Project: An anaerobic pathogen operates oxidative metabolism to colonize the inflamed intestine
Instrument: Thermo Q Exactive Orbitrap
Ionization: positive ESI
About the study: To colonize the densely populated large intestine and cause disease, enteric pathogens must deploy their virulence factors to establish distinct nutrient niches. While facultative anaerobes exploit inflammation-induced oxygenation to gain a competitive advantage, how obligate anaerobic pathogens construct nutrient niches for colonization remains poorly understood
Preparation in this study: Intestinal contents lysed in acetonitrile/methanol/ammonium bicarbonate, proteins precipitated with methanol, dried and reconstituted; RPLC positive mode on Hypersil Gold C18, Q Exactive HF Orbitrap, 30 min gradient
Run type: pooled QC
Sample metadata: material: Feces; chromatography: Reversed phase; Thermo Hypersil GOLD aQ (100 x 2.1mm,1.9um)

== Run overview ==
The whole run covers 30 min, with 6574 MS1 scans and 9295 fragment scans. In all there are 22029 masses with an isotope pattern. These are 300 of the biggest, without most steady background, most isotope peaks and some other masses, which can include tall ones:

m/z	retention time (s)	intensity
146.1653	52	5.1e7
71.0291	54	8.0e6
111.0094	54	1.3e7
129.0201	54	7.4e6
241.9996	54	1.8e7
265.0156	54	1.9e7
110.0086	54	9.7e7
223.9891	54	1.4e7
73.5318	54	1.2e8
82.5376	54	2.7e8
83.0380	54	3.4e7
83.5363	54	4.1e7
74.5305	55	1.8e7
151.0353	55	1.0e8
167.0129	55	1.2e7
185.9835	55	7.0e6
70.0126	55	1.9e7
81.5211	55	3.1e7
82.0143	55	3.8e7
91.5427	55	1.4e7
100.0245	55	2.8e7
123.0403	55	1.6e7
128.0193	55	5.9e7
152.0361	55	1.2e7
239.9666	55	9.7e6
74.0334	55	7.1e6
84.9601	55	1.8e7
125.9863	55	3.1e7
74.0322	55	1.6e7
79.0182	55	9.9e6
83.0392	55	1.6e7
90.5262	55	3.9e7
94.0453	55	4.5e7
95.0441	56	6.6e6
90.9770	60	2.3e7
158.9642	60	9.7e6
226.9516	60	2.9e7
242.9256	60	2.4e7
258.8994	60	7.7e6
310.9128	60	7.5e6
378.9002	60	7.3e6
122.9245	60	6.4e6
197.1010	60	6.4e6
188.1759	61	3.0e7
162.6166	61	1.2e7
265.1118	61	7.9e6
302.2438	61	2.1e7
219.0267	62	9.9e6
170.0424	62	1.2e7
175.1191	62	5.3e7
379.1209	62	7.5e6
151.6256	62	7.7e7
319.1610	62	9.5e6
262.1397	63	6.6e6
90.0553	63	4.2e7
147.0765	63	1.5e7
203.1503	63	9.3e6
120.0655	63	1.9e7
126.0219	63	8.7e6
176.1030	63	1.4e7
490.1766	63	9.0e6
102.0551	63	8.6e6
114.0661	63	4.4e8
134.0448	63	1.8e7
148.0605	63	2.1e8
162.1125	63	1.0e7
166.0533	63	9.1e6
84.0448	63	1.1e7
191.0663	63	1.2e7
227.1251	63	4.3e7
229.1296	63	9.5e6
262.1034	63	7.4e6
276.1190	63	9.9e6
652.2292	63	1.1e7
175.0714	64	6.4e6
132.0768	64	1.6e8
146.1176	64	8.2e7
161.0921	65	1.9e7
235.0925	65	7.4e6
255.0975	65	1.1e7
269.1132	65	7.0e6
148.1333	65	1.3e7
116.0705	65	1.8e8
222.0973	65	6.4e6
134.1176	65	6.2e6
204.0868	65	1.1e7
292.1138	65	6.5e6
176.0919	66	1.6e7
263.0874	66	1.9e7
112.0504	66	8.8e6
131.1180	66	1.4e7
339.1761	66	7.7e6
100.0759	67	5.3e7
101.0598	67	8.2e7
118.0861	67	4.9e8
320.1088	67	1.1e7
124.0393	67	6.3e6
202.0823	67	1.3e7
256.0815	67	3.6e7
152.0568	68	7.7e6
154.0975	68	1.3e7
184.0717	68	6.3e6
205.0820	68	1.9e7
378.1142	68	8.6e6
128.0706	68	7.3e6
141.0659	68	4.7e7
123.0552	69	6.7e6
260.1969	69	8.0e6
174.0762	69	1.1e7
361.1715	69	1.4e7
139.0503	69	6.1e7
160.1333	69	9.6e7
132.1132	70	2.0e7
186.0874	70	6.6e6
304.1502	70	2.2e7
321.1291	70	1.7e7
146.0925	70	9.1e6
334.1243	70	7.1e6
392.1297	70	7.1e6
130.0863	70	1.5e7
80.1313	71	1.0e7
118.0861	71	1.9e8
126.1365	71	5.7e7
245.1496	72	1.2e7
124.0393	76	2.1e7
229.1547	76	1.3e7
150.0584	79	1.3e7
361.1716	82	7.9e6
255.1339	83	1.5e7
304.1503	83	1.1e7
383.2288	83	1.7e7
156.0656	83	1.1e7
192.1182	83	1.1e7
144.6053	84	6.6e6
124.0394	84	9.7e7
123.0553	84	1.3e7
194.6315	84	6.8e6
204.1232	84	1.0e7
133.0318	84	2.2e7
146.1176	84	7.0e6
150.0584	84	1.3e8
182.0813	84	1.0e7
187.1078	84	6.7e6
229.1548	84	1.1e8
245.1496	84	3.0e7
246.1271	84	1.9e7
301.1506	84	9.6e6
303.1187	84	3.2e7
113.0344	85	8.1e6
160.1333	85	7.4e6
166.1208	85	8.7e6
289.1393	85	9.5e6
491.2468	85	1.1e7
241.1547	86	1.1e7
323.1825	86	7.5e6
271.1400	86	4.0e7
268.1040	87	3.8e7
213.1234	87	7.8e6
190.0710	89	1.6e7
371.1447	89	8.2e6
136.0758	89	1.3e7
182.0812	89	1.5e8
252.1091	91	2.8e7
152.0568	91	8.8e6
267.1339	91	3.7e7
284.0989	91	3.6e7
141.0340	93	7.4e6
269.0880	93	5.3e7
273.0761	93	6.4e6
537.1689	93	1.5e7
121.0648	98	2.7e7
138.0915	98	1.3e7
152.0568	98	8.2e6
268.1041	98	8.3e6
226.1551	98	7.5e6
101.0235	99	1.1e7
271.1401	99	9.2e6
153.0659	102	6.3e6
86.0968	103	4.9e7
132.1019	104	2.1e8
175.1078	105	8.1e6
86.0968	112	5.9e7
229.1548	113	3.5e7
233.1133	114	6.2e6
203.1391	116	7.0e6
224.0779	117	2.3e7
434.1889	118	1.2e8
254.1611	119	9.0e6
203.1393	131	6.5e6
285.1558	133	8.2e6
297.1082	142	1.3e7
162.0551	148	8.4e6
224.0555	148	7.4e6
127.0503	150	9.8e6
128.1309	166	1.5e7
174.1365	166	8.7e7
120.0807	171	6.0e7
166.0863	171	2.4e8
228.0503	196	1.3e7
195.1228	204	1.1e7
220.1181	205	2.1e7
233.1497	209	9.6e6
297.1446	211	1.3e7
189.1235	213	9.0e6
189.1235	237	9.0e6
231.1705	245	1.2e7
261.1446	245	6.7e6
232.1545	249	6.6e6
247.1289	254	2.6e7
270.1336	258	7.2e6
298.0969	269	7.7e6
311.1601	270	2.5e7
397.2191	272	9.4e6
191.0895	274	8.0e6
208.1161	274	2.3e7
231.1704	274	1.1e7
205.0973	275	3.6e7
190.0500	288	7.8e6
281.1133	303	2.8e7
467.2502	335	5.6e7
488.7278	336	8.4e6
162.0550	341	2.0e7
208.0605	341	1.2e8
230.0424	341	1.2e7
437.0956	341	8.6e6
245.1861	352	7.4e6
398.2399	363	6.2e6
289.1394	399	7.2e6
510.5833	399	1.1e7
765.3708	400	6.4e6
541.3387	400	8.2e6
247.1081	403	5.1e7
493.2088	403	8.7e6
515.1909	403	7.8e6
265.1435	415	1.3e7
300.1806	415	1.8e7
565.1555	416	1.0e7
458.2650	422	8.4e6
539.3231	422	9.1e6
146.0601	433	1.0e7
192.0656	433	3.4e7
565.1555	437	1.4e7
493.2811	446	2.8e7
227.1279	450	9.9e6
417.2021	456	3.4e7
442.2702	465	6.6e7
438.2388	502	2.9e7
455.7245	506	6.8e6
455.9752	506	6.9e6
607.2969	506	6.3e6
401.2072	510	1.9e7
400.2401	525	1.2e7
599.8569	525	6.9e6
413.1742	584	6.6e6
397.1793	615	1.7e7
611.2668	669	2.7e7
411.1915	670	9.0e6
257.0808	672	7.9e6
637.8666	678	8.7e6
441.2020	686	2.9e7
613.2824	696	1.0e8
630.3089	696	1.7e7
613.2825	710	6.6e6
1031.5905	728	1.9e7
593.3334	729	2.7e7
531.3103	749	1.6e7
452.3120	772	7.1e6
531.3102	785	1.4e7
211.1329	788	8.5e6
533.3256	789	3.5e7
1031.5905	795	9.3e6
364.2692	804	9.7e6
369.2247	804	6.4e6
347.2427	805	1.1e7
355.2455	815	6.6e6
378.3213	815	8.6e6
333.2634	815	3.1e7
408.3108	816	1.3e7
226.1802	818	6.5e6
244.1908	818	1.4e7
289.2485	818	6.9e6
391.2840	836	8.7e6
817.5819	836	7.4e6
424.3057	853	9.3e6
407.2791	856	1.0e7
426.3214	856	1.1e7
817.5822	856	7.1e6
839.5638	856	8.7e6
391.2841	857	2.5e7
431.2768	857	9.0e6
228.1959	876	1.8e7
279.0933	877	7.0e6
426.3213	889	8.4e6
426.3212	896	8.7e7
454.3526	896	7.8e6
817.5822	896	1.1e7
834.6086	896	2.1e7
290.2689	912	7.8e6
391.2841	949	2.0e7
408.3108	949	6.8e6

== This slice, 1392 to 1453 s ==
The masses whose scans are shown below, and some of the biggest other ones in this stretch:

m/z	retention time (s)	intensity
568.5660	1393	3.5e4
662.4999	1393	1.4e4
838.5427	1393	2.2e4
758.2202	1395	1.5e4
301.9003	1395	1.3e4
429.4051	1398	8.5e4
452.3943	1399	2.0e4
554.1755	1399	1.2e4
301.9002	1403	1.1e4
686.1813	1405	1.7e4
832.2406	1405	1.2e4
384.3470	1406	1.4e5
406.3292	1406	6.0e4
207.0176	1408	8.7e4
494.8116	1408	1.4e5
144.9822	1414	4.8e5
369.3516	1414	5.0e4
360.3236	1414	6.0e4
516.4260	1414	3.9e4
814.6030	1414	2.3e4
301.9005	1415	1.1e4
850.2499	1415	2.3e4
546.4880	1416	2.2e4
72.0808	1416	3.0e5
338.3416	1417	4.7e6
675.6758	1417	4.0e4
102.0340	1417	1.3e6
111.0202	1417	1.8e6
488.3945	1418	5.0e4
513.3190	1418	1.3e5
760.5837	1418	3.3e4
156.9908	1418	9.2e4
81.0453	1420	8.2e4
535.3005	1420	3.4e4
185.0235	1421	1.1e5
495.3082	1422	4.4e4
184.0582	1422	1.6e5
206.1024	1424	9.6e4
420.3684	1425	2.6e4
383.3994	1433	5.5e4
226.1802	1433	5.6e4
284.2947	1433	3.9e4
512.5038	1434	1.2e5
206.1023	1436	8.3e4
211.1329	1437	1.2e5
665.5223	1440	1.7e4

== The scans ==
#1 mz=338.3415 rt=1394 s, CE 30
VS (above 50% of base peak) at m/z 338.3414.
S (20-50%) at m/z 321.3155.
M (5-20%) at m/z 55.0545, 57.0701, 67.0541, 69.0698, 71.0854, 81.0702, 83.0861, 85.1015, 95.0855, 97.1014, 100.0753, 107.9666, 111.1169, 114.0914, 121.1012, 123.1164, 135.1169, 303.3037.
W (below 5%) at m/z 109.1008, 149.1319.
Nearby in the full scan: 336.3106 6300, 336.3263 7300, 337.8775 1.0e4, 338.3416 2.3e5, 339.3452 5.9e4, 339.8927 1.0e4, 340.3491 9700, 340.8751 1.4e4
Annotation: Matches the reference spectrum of FA 22:1 amide: C22H43NO, ion [M+H]+. The chain is known only by its carbons and double bonds.
Peak formulas, by exact mass: 338.3414 = C22H44NO+ (precursor); 321.3155 = C22H41O+ loss of NH3; 149.1319 = C11H17+; 135.1169 = C10H15+; 123.1164 = C9H15+; 121.1012 = C9H13+; 114.0914 = C6H12NO+; 111.1169 = C8H15+; 109.1008 = C8H13+; 100.0753 = C5H10NO+; 97.1014 = C7H13+; 95.0855 = C7H11+; 85.1015 = C6H13+; 83.0861 = C6H11+; 81.0702 = C6H9+; 71.0854 = C5H11+; 69.0698 = C5H9+; 67.0541 = C5H7+; 57.0701 = C4H9+; 55.0545 = C4H7+

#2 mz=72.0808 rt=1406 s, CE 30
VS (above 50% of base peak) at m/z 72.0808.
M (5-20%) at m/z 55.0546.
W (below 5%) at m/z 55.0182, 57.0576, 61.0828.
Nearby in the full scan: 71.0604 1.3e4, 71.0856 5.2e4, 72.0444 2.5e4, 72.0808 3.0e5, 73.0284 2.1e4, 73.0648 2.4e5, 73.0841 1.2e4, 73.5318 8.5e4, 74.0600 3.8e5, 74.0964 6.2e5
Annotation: The ion is C4H10N+.
Peak formulas, by exact mass: 72.0808 = C4H10N+ (precursor); 55.0546 = C4H7+ loss of NH3

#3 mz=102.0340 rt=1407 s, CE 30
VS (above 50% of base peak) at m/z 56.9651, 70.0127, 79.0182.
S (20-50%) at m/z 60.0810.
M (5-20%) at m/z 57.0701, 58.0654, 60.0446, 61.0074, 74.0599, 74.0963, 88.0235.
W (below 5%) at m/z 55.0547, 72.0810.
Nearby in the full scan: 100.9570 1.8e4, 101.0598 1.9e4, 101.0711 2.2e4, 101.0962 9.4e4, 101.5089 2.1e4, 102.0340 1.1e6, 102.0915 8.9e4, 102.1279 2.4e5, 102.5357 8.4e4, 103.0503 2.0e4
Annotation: Unassigned.

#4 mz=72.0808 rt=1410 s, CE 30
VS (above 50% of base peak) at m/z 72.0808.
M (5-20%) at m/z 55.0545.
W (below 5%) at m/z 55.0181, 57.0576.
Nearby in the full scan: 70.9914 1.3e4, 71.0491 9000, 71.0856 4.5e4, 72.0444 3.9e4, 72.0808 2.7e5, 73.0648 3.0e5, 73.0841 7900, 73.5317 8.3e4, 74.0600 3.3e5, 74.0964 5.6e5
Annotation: The ion is C4H10N+.
Peak formulas, by exact mass: 72.0808 = C4H10N+ (precursor); 55.0545 = C4H7+ loss of NH3

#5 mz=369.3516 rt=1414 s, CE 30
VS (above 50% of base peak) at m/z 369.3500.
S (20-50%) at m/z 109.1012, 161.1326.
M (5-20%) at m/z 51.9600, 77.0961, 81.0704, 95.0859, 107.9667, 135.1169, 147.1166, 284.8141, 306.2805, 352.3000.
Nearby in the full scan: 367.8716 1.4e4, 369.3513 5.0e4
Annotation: Best ion formula, uncertain: C27H45+.
Ranked candidates: 5-beta-cholestan-3-beta,6-beta-diol, CC(C)CCCC(C)C1CCC2C3CC(O)C4CC(O)CCC4(C)C3CCC12C as [M+H-2H2O]+ 7%; Cholesterol, CC(C)CCCC(C)C1CCC2C3CC=C4CC(O)CCC4(C)C3CCC12C as [M+H-H2O]+ 5%; 5beta-cholestane-3alpha,7alpha-diol, CC(C)CCCC(C)C1CCC2C3C(O)CC4CC(O)CCC4(C)C3CCC12C as [M+H-2H2O]+ 5%; CCCCCCC(C)C1CCC2C3CC=C4CC(O)CCC4(C)C3CCC12C as [M+H-H2O]+ 4%; something else 79%
Peak formulas, by exact mass: 369.3500 = C27H45+ (precursor); 161.1326 = C12H17+; 147.1166 = C11H15+; 135.1169 = C10H15+; 109.1012 = C8H13+; 95.0859 = C7H11+; 81.0704 = C6H9+

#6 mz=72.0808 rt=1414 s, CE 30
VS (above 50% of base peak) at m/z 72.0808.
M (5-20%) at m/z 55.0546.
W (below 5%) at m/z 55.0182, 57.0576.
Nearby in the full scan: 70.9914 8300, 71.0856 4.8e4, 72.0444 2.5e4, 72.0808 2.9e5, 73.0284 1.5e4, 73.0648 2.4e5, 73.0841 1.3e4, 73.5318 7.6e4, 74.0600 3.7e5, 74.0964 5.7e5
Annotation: C4H10N+; most likely C4H9N as [M+H]+. No structure assigned.
Ranked candidates for C4H9N [M+H]+: Pyrrolidine, C1CCNC1 19%; butan-2-imine, CCC(C)=N 4%; something else 77%
Peak formulas, by exact mass: 72.0808 = C4H10N+ (precursor); 55.0546 = C4H7+ loss of NH3

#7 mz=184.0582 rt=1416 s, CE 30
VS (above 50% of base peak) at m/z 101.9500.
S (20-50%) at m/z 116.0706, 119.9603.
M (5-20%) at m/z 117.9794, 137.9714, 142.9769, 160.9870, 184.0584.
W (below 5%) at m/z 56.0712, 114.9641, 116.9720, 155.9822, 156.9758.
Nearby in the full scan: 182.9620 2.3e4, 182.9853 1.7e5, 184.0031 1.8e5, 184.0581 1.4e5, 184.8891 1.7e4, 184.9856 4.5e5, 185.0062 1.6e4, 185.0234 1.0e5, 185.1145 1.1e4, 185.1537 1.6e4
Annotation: Reads as inorganic or metal-containing ion. The spectrum may be mixed.

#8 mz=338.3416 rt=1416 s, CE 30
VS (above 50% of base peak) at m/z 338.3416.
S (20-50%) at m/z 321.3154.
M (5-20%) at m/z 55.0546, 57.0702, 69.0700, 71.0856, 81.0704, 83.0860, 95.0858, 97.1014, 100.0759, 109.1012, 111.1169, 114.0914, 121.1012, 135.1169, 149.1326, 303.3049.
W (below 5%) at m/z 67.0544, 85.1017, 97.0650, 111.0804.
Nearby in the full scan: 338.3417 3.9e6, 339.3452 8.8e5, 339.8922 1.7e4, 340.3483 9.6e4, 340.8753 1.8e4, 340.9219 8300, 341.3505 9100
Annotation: C22H44NO+; most likely C22H43NO as [M+H]+. No structure assigned.
Peak formulas, by exact mass: 338.3416 = C22H44NO+ (precursor); 321.3154 = C22H41O+ loss of NH3; 303.3049 = C22H39+ loss of H2O + NH3; 149.1326 = C11H17+; 135.1169 = C10H15+; 121.1012 = C9H13+; 114.0914 = C6H12NO+; 111.1169 = C8H15+; 111.0804 = C7H11O+; 109.1012 = C8H13+; 100.0759 = C5H10NO+; 97.1014 = C7H13+; 97.0650 = C6H9O+; 95.0858 = C7H11+; 85.1017 = C6H13+; 83.0860 = C6H11+; 81.0704 = C6H9+; 71.0856 = C5H11+; 69.0700 = C5H9+; 67.0544 = C5H7+; 57.0702 = C4H9+; 55.0546 = C4H7+

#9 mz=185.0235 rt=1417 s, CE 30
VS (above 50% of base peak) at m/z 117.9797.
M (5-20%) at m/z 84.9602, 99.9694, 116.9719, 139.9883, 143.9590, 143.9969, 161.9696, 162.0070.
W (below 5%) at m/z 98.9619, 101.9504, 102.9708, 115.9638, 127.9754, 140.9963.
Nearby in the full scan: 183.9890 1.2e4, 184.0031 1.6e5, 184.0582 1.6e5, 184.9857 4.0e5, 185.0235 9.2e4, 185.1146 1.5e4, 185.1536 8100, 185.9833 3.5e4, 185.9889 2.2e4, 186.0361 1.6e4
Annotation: Reads as inorganic or metal-containing ion. This scan alone may not settle the call. The spectrum may be mixed.

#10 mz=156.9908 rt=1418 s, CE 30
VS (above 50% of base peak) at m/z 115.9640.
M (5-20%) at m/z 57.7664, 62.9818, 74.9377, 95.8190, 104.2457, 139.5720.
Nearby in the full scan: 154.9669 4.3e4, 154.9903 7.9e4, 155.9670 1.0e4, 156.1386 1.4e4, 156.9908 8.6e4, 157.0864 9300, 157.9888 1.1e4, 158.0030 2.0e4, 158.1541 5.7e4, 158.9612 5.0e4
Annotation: Reads as inorganic or metal-containing ion. This scan alone may not settle the call.

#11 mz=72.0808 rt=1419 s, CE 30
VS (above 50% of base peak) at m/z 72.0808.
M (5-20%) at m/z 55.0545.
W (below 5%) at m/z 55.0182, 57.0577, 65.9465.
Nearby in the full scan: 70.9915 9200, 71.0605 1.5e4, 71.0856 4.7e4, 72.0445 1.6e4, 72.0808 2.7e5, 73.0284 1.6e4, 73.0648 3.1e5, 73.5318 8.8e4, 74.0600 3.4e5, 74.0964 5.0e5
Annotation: The ion is C4H10N+.
Peak formulas, by exact mass: 72.0808 = C4H10N+ (precursor); 55.0545 = C4H7+ loss of NH3

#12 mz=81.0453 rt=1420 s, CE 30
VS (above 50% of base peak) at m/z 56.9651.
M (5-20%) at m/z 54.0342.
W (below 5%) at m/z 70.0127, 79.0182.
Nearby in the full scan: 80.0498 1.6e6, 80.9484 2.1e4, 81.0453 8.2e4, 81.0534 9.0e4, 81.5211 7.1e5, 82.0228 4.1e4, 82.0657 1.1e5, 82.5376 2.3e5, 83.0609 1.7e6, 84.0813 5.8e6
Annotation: Fragments with one fitting formula: 54.0342 C3H4N+. The spectrum may be mixed.

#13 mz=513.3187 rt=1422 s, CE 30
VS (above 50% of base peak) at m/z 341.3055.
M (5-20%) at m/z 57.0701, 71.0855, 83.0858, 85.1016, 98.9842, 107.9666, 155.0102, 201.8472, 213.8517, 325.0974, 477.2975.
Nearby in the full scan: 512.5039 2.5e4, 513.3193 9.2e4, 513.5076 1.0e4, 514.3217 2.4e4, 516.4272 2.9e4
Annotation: Tentatively the lipid LPG 18:0 (C24H49O9P, [M+H]+).
Peak formulas, by exact mass: 477.2975 = C24H46O7P+ loss of 2 H2O; 341.3055 = C21H41O3+; 155.0102 = C3H8O5P+; 98.9842 = H4O4P+; 85.1016 = C6H13+; 83.0858 = C6H11+; 71.0855 = C5H11+; 57.0701 = C4H9+

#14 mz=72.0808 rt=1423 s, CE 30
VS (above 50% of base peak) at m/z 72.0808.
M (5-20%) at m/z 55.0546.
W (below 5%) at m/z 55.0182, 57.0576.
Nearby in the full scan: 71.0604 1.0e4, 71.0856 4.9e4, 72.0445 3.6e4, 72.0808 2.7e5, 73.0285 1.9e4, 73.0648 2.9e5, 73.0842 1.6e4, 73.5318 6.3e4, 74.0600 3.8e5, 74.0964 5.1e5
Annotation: The ion is C4H10N+.
Peak formulas, by exact mass: 72.0808 = C4H10N+ (precursor); 55.0546 = C4H7+ loss of NH3

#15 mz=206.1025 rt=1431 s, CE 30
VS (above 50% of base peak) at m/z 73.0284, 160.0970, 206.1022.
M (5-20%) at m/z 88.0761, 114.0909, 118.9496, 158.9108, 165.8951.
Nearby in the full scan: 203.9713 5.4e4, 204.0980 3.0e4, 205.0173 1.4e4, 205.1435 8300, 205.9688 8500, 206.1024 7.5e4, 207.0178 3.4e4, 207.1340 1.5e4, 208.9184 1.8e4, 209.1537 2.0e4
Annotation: C8H16NO5+; most likely C8H15NO5 as [M+H]+. No structure assigned.
Ranked candidates for C8H15NO5 [M+H]+: O=COCCN(CCO)CCOC=O (in silico) 12%; something else 88%
Peak formulas, by exact mass: 206.1022 = C8H16NO5+ (precursor); 160.0970 = C7H14NO3+ loss of CH2O2; 114.0909 = C6H12NO+ loss of C2H4O4; 88.0761 = C4H10NO+; 73.0284 = C3H5O2+

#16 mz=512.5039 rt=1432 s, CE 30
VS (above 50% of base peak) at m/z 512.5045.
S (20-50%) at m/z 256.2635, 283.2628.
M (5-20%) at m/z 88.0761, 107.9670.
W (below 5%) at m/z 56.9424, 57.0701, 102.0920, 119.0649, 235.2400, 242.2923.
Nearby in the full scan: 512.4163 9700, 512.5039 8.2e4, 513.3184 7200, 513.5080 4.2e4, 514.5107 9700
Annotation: The ion is C32H66NO3+.
Peak formulas, by exact mass: 512.5045 = C32H66NO3+ (precursor); 283.2628 = C18H35O2+; 256.2635 = C16H34NO+; 102.0920 = C5H12NO+; 88.0761 = C4H10NO+; 57.0701 = C4H9+

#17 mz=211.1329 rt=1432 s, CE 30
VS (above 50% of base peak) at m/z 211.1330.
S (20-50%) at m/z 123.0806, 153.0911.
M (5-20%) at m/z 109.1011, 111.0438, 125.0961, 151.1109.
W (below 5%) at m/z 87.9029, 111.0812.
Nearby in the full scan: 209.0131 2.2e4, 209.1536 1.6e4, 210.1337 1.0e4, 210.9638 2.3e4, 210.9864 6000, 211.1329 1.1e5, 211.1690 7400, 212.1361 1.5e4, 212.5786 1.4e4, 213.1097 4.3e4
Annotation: The ion is C12H19O3+.
Peak formulas, by exact mass: 211.1330 = C12H19O3+ (precursor); 153.0911 = C9H13O2+ loss of C3H6O; 125.0961 = C8H13O+ loss of C4H6O2; 123.0806 = C8H11O+ loss of C4H8O2; 111.0812 = C7H11O+; 111.0438 = C6H7O2+; 109.1011 = C8H13+

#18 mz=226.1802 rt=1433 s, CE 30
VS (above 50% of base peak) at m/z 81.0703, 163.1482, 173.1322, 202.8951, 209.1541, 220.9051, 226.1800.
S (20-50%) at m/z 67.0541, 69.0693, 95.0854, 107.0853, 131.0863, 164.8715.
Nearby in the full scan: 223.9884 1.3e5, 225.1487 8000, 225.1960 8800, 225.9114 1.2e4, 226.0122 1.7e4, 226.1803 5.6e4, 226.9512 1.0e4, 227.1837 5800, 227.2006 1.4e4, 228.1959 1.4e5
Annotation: The ion is C13H24NO2+.
Peak formulas, by exact mass: 226.1800 = C13H24NO2+ (precursor); 209.1541 = C13H21O2+ loss of NH3; 173.1322 = C13H17+ loss of 2 H2O + NH3; 163.1482 = C12H19+ loss of CH5NO2; 131.0863 = C10H11+; 107.0853 = C8H11+; 95.0854 = C7H11+; 81.0703 = C6H9+; 69.0693 = C5H9+; 67.0541 = C5H7+

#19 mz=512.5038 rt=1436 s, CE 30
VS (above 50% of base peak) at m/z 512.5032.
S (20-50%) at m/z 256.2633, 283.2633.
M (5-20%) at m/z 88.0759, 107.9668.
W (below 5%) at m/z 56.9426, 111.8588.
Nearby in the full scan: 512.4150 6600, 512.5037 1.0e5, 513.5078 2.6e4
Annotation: The ion is C32H66NO3+.
Peak formulas, by exact mass: 512.5032 = C32H66NO3+ (precursor); 283.2633 = C18H35O2+; 256.2633 = C16H34NO+; 88.0759 = C4H10NO+

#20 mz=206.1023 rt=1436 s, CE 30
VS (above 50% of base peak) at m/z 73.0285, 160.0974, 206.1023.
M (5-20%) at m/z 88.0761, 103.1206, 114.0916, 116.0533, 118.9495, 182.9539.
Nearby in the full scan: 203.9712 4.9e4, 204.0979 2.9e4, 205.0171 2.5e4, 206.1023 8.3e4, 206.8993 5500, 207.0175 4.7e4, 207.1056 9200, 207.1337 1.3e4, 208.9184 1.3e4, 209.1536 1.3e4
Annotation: C8H16NO5+; most likely C8H15NO5 as [M+H]+. No structure assigned. Class: Carboxylic acids and derivatives.
Ranked candidates for C8H15NO5 [M+H]+: O=COCCN(CCO)CCOC=O (in silico) 12%; something else 88%
Peak formulas, by exact mass: 206.1023 = C8H16NO5+ (precursor); 160.0974 = C7H14NO3+ loss of CH2O2; 114.0916 = C6H12NO+ loss of C2H4O4; 88.0761 = C4H10NO+; 73.0285 = C3H5O2+

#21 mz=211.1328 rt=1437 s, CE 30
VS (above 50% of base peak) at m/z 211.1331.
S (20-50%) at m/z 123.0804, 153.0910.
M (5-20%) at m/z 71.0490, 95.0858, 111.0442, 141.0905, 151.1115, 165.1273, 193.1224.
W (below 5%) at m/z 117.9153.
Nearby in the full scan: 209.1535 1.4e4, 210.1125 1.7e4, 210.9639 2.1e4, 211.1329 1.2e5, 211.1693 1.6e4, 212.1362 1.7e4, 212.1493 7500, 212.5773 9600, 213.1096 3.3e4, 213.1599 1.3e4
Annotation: The ion is C12H19O3+.
Peak formulas, by exact mass: 211.1331 = C12H19O3+ (precursor); 193.1224 = C12H17O2+ loss of H2O; 165.1273 = C11H17O+ loss of CH2O2; 153.0910 = C9H13O2+ loss of C3H6O; 151.1115 = C10H15O+ loss of C2H4O2; 141.0905 = C8H13O2+ loss of C4H6O; 123.0804 = C8H11O+ loss of C4H8O2; 111.0442 = C6H7O2+; 95.0858 = C7H11+; 71.0490 = C4H7O+

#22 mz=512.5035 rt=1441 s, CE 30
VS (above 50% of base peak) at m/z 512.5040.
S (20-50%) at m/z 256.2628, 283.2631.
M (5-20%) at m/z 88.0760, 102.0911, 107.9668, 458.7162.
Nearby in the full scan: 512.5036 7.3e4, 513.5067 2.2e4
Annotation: The ion is C32H66NO3+.
Peak formulas, by exact mass: 512.5040 = C32H66NO3+ (precursor); 283.2631 = C18H35O2+; 256.2628 = C16H34NO+; 102.0911 = C5H12NO+; 88.0760 = C4H10NO+

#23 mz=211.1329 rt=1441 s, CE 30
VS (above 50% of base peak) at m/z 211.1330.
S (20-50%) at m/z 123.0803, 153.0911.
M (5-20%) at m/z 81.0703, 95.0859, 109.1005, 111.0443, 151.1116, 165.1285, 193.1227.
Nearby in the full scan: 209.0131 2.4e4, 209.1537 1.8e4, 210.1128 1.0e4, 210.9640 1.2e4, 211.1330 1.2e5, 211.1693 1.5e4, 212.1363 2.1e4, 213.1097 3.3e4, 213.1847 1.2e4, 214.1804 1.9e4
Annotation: The ion is C12H19O3+.
Peak formulas, by exact mass: 211.1330 = C12H19O3+ (precursor); 193.1227 = C12H17O2+ loss of H2O; 165.1285 = C11H17O+ loss of CH2O2; 153.0911 = C9H13O2+ loss of C3H6O; 151.1116 = C10H15O+ loss of C2H4O2; 123.0803 = C8H11O+ loss of C4H8O2; 111.0443 = C6H7O2+; 109.1005 = C8H13+; 95.0859 = C7H11+; 81.0703 = C6H9+

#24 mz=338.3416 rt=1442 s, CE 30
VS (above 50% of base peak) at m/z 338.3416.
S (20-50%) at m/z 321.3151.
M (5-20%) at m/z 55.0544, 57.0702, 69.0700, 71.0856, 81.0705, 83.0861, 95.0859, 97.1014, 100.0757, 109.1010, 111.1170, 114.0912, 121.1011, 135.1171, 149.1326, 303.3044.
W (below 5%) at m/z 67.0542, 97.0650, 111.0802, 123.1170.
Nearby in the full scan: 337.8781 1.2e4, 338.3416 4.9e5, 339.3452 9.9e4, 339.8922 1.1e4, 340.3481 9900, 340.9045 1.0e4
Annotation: [M+H]+ of FA 22:1 amide, C22H43NO; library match, given at the level the spectrum supports.
Peak formulas, by exact mass: 338.3416 = C22H44NO+ (precursor); 321.3151 = C22H41O+ loss of NH3; 303.3044 = C22H39+ loss of H2O + NH3; 149.1326 = C11H17+; 135.1171 = C10H15+; 123.1170 = C9H15+; 121.1011 = C9H13+; 114.0912 = C6H12NO+; 111.1170 = C8H15+; 111.0802 = C7H11O+; 109.1010 = C8H13+; 100.0757 = C5H10NO+; 97.1014 = C7H13+; 97.0650 = C6H9O+; 95.0859 = C7H11+; 83.0861 = C6H11+; 81.0705 = C6H9+; 71.0856 = C5H11+; 69.0700 = C5H9+; 67.0542 = C5H7+; 57.0702 = C4H9+; 55.0544 = C4H7+

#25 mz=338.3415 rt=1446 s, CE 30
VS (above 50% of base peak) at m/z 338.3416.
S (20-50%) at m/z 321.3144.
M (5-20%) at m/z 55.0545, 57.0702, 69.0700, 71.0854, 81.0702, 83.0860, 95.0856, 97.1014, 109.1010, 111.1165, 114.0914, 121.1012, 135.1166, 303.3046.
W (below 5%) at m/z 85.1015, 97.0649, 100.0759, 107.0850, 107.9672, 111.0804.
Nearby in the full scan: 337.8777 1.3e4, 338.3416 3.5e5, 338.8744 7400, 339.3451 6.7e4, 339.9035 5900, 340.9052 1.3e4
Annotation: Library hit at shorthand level: FA 22:1 amide | C22H43NO | [M+H]+.
Peak formulas, by exact mass: 338.3416 = C22H44NO+ (precursor); 303.3046 = C22H39+ loss of H2O + NH3; 135.1166 = C10H15+; 121.1012 = C9H13+; 114.0914 = C6H12NO+; 111.1165 = C8H15+; 111.0804 = C7H11O+; 109.1010 = C8H13+; 107.0850 = C8H11+; 100.0759 = C5H10NO+; 97.1014 = C7H13+; 97.0649 = C6H9O+; 95.0856 = C7H11+; 85.1015 = C6H13+; 83.0860 = C6H11+; 81.0702 = C6H9+; 71.0854 = C5H11+; 69.0700 = C5H9+; 57.0702 = C4H9+; 55.0545 = C4H7+

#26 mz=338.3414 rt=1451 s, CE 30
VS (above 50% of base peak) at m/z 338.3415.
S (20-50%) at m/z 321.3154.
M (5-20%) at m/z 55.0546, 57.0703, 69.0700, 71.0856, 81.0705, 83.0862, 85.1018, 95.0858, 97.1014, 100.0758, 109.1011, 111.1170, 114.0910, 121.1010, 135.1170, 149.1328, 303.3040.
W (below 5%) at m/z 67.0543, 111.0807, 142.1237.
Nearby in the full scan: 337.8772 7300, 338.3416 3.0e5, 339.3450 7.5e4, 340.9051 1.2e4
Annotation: Lipid FA 22:1 amide (C22H43NO, [M+H]+), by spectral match.
Peak formulas, by exact mass: 338.3415 = C22H44NO+ (precursor); 321.3154 = C22H41O+ loss of NH3; 303.3040 = C22H39+ loss of H2O + NH3; 149.1328 = C11H17+; 135.1170 = C10H15+; 121.1010 = C9H13+; 114.0910 = C6H12NO+; 111.1170 = C8H15+; 109.1011 = C8H13+; 100.0758 = C5H10NO+; 97.1014 = C7H13+; 95.0858 = C7H11+; 83.0862 = C6H11+; 81.0705 = C6H9+; 71.0856 = C5H11+; 69.0700 = C5H9+; 57.0703 = C4H9+; 55.0546 = C4H7+

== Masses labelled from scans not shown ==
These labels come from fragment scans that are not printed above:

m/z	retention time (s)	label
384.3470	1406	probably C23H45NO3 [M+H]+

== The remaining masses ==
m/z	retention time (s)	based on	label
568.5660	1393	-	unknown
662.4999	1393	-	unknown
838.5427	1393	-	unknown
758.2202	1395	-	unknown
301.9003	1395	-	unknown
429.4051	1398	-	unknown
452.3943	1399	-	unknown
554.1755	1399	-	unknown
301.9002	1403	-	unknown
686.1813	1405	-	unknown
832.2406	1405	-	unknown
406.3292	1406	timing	probably [M+Na]+ of the molecule that gives 384.3470 (C23H45NO3)
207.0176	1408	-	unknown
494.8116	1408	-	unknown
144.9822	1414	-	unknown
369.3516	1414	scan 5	tentatively C27H45+
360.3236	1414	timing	probably [M+Na]+ of the molecule that gives 338.3416 (putatively FA 22:1 amide), usually a lab contaminant
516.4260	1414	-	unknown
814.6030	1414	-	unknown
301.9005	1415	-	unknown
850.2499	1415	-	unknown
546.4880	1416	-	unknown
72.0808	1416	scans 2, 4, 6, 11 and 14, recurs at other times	probably C4H9N [M+H]+ (perhaps background, or a peak's tail)
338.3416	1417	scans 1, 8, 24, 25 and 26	putatively FA 22:1 amide, C22H43NO [M+H]+, usually a lab contaminant
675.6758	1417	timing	probably [2M+H]+ of the molecule that gives 338.3416 (putatively FA 22:1 amide), usually a lab contaminant
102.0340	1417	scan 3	unknown
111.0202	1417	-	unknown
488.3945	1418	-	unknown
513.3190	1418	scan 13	tentatively LPG 18:0, C24H49O9P [M+H]+
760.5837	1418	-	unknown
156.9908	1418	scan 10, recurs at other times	probably an inorganic or metal-containing ion (perhaps background, or a peak's tail)
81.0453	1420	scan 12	unknown
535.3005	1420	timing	probably [M+Na]+ of the molecule that gives 513.3190 (tentatively LPG 18:0)
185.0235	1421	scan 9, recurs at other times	probably an inorganic or metal-containing ion (perhaps background, or a peak's tail)
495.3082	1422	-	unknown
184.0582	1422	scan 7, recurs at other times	probably an inorganic or metal-containing ion (perhaps background, or a peak's tail)
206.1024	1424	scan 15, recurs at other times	probably C8H15NO5 [M+H]+ (perhaps background, or a peak's tail)
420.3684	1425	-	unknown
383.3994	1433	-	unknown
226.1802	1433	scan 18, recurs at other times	C13H24NO2+ (perhaps background, or a peak's tail)
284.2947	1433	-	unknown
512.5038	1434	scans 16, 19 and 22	C32H66NO3+
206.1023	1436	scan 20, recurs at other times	probably C8H15NO5 [M+H]+ (perhaps background, or a peak's tail)
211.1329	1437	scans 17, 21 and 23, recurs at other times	C12H19O3+ (perhaps background, or a peak's tail)
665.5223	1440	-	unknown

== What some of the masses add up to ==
- At 1406 s, 2 masses probably come from one molecule, C23H45NO3: 384.3470 [M+H]+ and 406.3292 [M+Na]+.
- At 1417 s, 3 masses probably come from one molecule, putatively FA 22:1 amide (C22H43NO), usually a lab contaminant: 338.3416 [M+H]+, 360.3236 [M+Na]+ and 675.6758 [2M+H]+.
- At 1418 s, 2 masses probably come from one molecule, tentatively LPG 18:0 (C24H49O9P): 513.3190 [M+H]+ and 535.3005 [M+Na]+.